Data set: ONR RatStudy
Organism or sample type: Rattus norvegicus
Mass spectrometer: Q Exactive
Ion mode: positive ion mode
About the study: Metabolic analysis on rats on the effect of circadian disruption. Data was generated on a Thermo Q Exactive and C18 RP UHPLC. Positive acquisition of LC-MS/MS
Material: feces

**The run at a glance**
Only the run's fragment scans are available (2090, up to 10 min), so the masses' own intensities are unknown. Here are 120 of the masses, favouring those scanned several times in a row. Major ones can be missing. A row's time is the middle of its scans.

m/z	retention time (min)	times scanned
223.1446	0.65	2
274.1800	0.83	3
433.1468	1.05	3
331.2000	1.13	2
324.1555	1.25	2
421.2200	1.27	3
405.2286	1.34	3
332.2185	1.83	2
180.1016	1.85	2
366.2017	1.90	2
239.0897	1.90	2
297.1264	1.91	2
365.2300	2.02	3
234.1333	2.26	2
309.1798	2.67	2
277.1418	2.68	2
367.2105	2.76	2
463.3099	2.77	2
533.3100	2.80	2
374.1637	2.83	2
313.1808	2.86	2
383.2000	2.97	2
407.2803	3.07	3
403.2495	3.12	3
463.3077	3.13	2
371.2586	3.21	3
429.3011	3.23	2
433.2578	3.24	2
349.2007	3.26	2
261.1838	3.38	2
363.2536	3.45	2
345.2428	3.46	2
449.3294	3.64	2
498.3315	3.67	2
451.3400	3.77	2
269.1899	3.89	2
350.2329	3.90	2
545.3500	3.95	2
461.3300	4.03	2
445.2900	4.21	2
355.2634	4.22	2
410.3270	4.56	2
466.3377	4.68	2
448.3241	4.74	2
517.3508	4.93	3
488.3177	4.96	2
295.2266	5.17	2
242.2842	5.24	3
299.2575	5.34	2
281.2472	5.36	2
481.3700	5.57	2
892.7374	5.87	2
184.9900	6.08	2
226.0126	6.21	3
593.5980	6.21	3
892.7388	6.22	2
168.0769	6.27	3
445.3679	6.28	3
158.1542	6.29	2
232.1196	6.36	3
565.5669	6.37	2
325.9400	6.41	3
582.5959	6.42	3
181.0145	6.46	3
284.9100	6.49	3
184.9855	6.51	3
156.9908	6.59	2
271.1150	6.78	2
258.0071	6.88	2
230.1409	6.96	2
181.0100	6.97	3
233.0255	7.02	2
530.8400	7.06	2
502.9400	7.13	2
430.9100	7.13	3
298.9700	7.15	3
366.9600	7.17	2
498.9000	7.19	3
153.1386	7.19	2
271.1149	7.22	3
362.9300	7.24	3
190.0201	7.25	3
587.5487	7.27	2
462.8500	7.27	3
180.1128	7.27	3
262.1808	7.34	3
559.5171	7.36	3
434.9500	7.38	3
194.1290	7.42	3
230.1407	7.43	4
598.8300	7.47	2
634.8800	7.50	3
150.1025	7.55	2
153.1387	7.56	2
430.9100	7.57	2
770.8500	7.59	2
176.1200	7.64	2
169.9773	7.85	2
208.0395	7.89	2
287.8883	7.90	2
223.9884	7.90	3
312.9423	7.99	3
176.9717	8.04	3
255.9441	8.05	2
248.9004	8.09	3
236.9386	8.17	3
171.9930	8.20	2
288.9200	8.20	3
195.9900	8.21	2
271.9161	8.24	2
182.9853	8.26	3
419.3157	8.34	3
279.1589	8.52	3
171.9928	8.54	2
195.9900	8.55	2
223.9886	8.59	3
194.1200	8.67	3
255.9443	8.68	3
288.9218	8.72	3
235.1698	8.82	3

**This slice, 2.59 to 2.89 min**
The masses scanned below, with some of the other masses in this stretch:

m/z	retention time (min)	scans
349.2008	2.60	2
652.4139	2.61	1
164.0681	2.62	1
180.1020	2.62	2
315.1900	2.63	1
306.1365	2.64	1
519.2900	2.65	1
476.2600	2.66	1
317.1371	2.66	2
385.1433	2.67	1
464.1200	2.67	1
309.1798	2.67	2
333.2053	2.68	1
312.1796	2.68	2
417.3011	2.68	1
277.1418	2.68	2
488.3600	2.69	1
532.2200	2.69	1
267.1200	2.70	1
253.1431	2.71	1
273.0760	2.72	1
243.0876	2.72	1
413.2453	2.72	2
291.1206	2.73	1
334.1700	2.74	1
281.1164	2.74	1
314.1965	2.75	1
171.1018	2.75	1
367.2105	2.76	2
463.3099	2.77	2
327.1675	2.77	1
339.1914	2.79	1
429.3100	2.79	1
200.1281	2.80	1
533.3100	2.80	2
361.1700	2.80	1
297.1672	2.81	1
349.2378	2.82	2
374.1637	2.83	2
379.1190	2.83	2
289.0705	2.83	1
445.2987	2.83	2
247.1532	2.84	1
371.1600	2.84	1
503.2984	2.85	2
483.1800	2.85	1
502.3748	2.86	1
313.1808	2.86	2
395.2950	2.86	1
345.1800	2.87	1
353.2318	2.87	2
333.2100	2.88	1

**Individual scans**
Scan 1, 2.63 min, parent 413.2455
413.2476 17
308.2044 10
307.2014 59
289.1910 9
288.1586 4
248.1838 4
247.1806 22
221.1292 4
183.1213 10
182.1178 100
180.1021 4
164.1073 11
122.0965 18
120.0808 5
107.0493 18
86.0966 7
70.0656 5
Tentative composition C24H33N2O4+. Confidence 0.79.
Fragment ions: 413.2476 = C24H33N2O4+ (precursor); 307.2014 = C17H27N2O3+; 289.1910 = C17H25N2O2+; 288.1586 = C17H22NO3+; 247.1806 = C15H23N2O+; 221.1292 = C12H17N2O2+; 182.1178 = C10H16NO2+; 180.1021 = C10H14NO2+; 164.1073 = C10H14NO+; 122.0965 = C8H12N+; 120.0808 = C8H10N+; 107.0493 = C7H7O+; 86.0966 = C5H12N+; 70.0656 = C4H8N+

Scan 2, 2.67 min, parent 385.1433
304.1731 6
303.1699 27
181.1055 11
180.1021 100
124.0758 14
Candidate ion formulas, none certain: C17H25N2O6S+ 0.24.

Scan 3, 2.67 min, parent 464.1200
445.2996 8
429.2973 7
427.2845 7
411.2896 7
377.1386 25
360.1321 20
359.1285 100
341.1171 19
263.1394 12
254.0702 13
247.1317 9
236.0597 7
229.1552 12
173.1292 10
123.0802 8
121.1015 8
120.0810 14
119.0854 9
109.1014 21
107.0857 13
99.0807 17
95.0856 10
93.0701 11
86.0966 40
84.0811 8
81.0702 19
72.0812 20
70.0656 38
By mass alone: 120.0810 C8H10N+, 119.0854 C9H11+, 109.1014 C8H13+, 107.0857 C8H11+, 95.0856 C7H11+, 93.0701 C7H9+, 86.0966 C5H12N+, 84.0811 C5H10N+, 81.0702 C6H9+, 72.0812 C4H10N+, 70.0656 C4H8N+.

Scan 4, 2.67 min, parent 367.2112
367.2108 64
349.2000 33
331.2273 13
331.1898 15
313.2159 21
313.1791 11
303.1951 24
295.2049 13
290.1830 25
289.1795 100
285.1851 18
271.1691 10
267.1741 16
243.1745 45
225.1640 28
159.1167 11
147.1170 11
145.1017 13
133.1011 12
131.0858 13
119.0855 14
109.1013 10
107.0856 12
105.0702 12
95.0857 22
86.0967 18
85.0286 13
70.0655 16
Mass differences fit H2O to 349.2000, 2 H2O to 331.1898, 3 H2O to 313.1791, CH2O2 + H2O to 303.1951. By mass alone: 159.1167 C12H15+, 147.1170 C11H15+, 145.1017 C11H13+, 133.1011 C10H13+, 131.0858 C10H11+, 119.0855 C9H11+, 109.1013 C8H13+, 107.0856 C8H11+, 105.0702 C8H9+, 95.0857 C7H11+, 86.0967 C5H12N+, 85.0286 C4H5O2+, 70.0655 C4H8N+.

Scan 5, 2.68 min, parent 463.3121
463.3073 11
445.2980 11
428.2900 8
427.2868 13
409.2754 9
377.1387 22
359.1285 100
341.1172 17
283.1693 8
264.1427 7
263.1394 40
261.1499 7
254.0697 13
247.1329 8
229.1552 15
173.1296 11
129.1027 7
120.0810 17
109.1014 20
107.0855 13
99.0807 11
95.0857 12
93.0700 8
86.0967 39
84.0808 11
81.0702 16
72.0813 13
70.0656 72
By mass alone: 120.0810 C8H10N+, 109.1014 C8H13+, 107.0855 C8H11+, 95.0857 C7H11+, 93.0700 C7H9+, 86.0967 C5H12N+, 84.0808 C5H10N+, 81.0702 C6H9+, 72.0813 C4H10N+, 70.0656 C4H8N+.

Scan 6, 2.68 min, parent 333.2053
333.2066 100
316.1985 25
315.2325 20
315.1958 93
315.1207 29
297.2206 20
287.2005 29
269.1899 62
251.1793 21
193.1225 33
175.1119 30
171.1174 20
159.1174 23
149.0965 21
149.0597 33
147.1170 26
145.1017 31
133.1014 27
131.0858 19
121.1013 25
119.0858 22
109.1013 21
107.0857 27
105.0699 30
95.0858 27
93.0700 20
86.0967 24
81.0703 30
Mass differences fit H2O to 315.1958, CH2O2 to 287.2005, CH2O2 + H2O to 269.1899. By mass alone: 171.1174 C13H15+, 159.1174 C12H15+, 147.1170 C11H15+, 145.1017 C11H13+, 133.1014 C10H13+, 131.0858 C10H11+, 119.0858 C9H11+, 109.1013 C8H13+, 107.0857 C8H11+, 105.0699 C8H9+, 95.0858 C7H11+, 93.0700 C7H9+, 86.0967 C5H12N+, 81.0703 C6H9+.

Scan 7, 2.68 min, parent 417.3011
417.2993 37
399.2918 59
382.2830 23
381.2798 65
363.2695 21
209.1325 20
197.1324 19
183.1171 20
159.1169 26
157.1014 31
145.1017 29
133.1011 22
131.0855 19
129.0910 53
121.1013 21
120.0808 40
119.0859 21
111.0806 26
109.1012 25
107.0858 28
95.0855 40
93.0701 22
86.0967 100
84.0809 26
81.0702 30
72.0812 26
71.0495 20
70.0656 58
Mass differences fit H2O to 399.2918, 2 H2O to 381.2798, 3 H2O to 363.2695. By mass alone: 159.1169 C12H15+, 157.1014 C12H13+, 145.1017 C11H13+, 133.1011 C10H13+, 131.0855 C10H11+, 120.0808 C8H10N+, 119.0859 C9H11+, 109.1012 C8H13+, 107.0858 C8H11+, 95.0855 C7H11+, 93.0701 C7H9+, 86.0967 C5H12N+, 84.0809 C5H10N+, 81.0702 C6H9+, 72.0812 C4H10N+, 70.0656 C4H8N+.

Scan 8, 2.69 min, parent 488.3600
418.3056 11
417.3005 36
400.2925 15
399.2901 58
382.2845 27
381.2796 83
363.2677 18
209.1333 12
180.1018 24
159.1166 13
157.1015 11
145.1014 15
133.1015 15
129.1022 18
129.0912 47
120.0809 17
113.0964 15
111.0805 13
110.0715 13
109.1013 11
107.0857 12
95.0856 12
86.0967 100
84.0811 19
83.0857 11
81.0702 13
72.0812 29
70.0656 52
Tentative composition C26H50NO7+. A better scan would help confirm this. Confidence 0.74.
Fragment ions: 417.3005 = C26H41O4+; 399.2901 = C26H39O3+; 209.1333 = C16H17+; 180.1018 = C10H14NO2+; 159.1166 = C12H15+; 157.1015 = C12H13+; 145.1014 = C11H13+; 133.1015 = C10H13+; 129.0912 = C7H13O2+; 113.0964 = C7H13O+; 111.0805 = C7H11O+; 109.1013 = C8H13+; 107.0857 = C8H11+; 95.0856 = C7H11+; 83.0857 = C6H11+; 81.0702 = C6H9+

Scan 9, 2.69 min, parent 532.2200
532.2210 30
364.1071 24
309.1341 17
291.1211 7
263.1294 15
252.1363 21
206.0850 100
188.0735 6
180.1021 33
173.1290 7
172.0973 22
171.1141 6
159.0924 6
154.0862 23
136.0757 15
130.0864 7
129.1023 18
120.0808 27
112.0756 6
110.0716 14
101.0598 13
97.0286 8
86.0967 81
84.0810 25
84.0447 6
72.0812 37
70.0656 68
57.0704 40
By mass alone: 120.0808 C8H10N+, 86.0967 C5H12N+, 84.0810 C5H10N+, 84.0447 C4H6NO+, 72.0812 C4H10N+, 70.0656 C4H8N+, 57.0704 C4H9+.

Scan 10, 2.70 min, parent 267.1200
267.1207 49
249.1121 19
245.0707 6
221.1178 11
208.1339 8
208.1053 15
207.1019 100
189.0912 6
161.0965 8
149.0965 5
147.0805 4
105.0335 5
Tentative composition C12H20NaO5+. A better scan would help confirm this. Confidence 0.79.
Fragment ions: 267.1207 = C12H20NaO5+ (precursor); 207.1019 = C12H15O3+; 189.0912 = C12H13O2+; 161.0965 = C11H13O+; 149.0965 = C10H13O+; 147.0805 = C10H11O+; 105.0335 = C7H5O+

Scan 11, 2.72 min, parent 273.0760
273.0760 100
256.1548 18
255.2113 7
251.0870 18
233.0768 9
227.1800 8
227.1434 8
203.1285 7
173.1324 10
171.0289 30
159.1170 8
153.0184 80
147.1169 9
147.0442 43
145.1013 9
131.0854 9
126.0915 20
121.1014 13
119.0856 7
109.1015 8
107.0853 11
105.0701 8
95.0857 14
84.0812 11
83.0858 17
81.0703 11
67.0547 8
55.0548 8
By mass alone: 131.0854 C10H11+, 119.0856 C9H11+, 105.0701 C8H9+, 84.0812 C5H10N+, 67.0547 C5H7+, 55.0548 C4H7+.

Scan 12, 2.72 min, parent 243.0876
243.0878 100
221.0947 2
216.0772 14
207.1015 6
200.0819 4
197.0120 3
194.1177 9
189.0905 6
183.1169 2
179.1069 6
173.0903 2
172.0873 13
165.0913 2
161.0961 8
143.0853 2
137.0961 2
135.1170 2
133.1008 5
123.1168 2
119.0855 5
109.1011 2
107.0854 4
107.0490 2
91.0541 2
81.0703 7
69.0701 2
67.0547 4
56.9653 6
Tentatively lumichrome, Cc1cc2nc3[nH]c(=O)[nH]c(=O)c3nc2cc1C (C12H10N4O2, [M+H]+).

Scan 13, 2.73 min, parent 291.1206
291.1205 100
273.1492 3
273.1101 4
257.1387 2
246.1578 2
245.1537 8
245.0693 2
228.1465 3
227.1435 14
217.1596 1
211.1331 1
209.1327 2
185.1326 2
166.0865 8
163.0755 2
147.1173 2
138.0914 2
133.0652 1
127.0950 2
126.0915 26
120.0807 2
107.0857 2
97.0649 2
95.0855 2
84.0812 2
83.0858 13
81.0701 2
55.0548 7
Ion C14H20NaO5+, likely [M+Na]+ of C14H20O5; structure open.

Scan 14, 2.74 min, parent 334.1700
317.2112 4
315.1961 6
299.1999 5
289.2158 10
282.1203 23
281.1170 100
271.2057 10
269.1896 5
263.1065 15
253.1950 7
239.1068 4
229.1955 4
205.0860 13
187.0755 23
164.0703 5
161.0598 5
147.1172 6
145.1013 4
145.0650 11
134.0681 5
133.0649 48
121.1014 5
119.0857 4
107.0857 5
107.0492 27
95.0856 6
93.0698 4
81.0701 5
By mass alone: 147.1172 C11H15+, 95.0856 C7H11+, 81.0701 C6H9+.

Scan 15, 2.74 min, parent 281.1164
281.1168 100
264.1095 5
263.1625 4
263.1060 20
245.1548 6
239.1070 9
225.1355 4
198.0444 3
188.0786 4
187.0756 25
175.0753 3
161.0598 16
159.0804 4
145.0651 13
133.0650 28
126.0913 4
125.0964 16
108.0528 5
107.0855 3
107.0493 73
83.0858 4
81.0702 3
Ion formula C18H17O3+; adduct and structure open. Confidence 1.00.
Fragment ions: 281.1168 = C18H17O3+ (precursor); 263.1060 = C18H15O2+ (loss of H2O); 239.1070 = C16H15O2+ (loss of C2H2O); 187.0756 = C12H11O2+ (loss of C6H6O); 175.0753 = C11H11O2+; 161.0598 = C10H9O2+; 159.0804 = C11H11O+; 145.0651 = C10H9O+; 133.0650 = C9H9O+; 107.0855 = C8H11+; 107.0493 = C7H7O+; 83.0858 = C6H11+; 81.0702 = C6H9+
Candidates, with the chance of each: Enterolactone, O=C1OCC(Cc2cccc(O)c2)C1Cc1cccc(O)c1 as [M+H-H2O]+, p=0.24; O=CC(=Cc1ccc(O)cc1)CC=Cc1ccc(O)cc1 as [M+H]+, p=0.09; not listed, p=0.67

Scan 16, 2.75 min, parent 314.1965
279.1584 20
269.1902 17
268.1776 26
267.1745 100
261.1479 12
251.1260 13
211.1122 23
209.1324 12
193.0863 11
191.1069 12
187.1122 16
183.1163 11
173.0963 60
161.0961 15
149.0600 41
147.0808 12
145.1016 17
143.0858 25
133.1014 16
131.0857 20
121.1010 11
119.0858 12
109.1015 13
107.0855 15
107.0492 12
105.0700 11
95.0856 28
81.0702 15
Mass differences fit H2O + NH3 to 279.1584. By mass alone: 133.1014 C10H13+, 119.0858 C9H11+, 109.1015 C8H13+, 107.0855 C8H11+, 105.0700 C8H9+, 95.0856 C7H11+, 81.0702 C6H9+.

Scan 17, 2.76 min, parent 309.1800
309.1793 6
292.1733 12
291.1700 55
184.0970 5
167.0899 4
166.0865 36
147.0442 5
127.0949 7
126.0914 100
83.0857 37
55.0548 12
Tentative composition C19H26NaO2+. This ion alone may not settle the call. Much of the strong signal is not assigned to this ion.

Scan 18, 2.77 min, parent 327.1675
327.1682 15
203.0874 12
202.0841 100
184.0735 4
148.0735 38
Tentative composition C17H24N2NaO3+. Confidence 0.69.
Fragment ions: 327.1682 = C17H24N2NaO3+ (precursor); 202.0841 = C10H13NNaO2+; 148.0735 = C7H11NNaO+

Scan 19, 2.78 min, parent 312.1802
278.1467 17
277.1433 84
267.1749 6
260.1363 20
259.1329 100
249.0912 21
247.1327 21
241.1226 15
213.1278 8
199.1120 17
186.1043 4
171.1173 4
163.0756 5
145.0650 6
Tentative composition C16H26NO5+. Confidence 0.54.
Fragment ions: 277.1433 = C16H21O4+ (loss of H2O + NH3); 259.1329 = C16H19O3+ (loss of 2 H2O + NH3); 247.1327 = C15H19O3+; 241.1226 = C16H17O2+; 213.1278 = C15H17O+; 199.1120 = C14H15O+; 171.1173 = C13H15+; 163.0756 = C10H11O2+; 145.0650 = C10H9O+

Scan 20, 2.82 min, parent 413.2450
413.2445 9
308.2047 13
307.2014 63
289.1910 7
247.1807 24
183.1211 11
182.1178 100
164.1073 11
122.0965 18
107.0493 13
Tentative composition C24H33N2O4+. Confidence 0.79.
Fragment ions: 413.2445 = C24H33N2O4+ (precursor); 307.2014 = C17H27N2O3+; 289.1910 = C17H25N2O2+; 247.1807 = C15H23N2O+; 182.1178 = C10H16NO2+; 164.1073 = C10H14NO+; 122.0965 = C8H12N+; 107.0493 = C7H7O+

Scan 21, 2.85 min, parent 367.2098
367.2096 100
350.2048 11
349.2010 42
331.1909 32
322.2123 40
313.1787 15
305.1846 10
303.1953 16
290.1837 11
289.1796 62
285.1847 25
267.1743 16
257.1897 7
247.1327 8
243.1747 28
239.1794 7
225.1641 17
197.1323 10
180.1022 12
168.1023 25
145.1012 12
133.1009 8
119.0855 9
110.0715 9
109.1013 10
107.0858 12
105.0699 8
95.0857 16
Ion C20H31O6+, likely [M+H]+ of C20H30O6; structure open. A better scan would help confirm this. Confidence 0.78.
Fragment ions: 367.2096 = C20H31O6+ (precursor); 349.2010 = C20H29O5+ (loss of H2O); 331.1909 = C20H27O4+ (loss of 2 H2O); 322.2123 = C19H30O4+•; 313.1787 = C20H25O3+ (loss of 3 H2O); 303.1953 = C19H27O3+ (loss of CH2O2 + H2O); 289.1796 = C18H25O3+ (loss of C2H6O3); 285.1847 = C19H25O2+; 267.1743 = C19H23O+; 257.1897 = C18H25O+; 247.1327 = C15H19O3+; 243.1747 = C17H23O+; 239.1794 = C18H23+; 225.1641 = C17H21+; 197.1323 = C15H17+; 145.1012 = C11H13+; 133.1009 = C10H13+; 119.0855 = C9H11+; 109.1013 = C8H13+; 107.0858 = C8H11+; 105.0699 = C8H9+; 95.0857 = C7H11+

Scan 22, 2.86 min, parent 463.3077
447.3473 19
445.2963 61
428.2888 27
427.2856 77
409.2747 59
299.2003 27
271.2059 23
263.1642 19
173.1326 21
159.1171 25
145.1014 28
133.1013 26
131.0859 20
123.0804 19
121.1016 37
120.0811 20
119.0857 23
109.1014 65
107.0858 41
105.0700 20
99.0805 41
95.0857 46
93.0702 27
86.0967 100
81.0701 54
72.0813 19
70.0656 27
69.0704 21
Mass differences fit H2O to 445.2963, 2 H2O to 427.2856, 3 H2O to 409.2747. By mass alone: 173.1326 C13H17+, 159.1171 C12H15+, 145.1014 C11H13+, 133.1013 C10H13+, 131.0859 C10H11+, 120.0811 C8H10N+, 119.0857 C9H11+, 109.1014 C8H13+, 107.0858 C8H11+, 105.0700 C8H9+, 95.0857 C7H11+, 93.0702 C7H9+, 86.0967 C5H12N+, 81.0701 C6H9+, 72.0813 C4H10N+, 70.0656 C4H8N+, 69.0704 C5H9+. Candidate ion formulas, none certain: C28H39N4O2+ 0.44.

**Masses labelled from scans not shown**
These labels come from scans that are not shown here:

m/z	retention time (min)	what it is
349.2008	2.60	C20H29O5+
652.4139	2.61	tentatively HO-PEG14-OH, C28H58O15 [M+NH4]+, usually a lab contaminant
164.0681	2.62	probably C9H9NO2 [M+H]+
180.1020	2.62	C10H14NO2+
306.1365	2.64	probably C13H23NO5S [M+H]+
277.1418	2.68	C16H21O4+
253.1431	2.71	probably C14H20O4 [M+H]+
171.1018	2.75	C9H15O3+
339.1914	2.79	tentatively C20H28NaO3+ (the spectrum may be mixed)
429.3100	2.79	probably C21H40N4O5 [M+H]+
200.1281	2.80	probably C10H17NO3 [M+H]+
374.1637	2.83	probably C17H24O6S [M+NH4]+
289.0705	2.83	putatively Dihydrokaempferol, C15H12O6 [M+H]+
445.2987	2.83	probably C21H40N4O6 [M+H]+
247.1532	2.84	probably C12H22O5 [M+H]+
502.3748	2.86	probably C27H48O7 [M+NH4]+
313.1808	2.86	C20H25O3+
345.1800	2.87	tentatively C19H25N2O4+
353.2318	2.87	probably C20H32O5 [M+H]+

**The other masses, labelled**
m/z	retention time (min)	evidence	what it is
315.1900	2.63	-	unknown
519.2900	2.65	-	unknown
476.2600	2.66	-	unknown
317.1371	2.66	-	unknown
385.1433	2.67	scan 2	unknown
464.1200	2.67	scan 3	unknown
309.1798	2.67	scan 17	tentatively C19H26NaO2+ (the spectrum may be mixed)
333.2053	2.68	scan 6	unknown
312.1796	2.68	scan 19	tentatively C16H26NO5+
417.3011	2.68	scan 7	unknown
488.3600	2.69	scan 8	tentatively C26H50NO7+
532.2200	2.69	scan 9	unknown
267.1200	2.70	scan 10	tentatively C12H20NaO5+
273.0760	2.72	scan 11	unknown
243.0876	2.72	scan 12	tentatively lumichrome, C12H10N4O2 [M+H]+
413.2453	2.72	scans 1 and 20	tentatively C24H33N2O4+
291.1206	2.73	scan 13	probably C14H20O5 [M+Na]+
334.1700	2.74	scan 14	unknown
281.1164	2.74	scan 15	C18H17O3+
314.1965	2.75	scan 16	unknown
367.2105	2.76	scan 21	probably C20H30O6 [M+H]+
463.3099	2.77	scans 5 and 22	unknown
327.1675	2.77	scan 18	tentatively C17H24N2NaO3+
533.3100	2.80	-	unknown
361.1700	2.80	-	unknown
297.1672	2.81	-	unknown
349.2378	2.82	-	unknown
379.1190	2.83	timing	probably [M+Na]+ of the molecule that gives 374.1637 (C17H24O6S)
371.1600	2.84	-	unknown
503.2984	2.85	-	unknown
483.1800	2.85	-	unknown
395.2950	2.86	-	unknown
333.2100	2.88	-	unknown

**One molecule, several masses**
- At 2.83 min, 2 masses probably come from one molecule, C17H24O6S: 374.1637 [M+NH4]+ and 379.1190 [M+Na]+.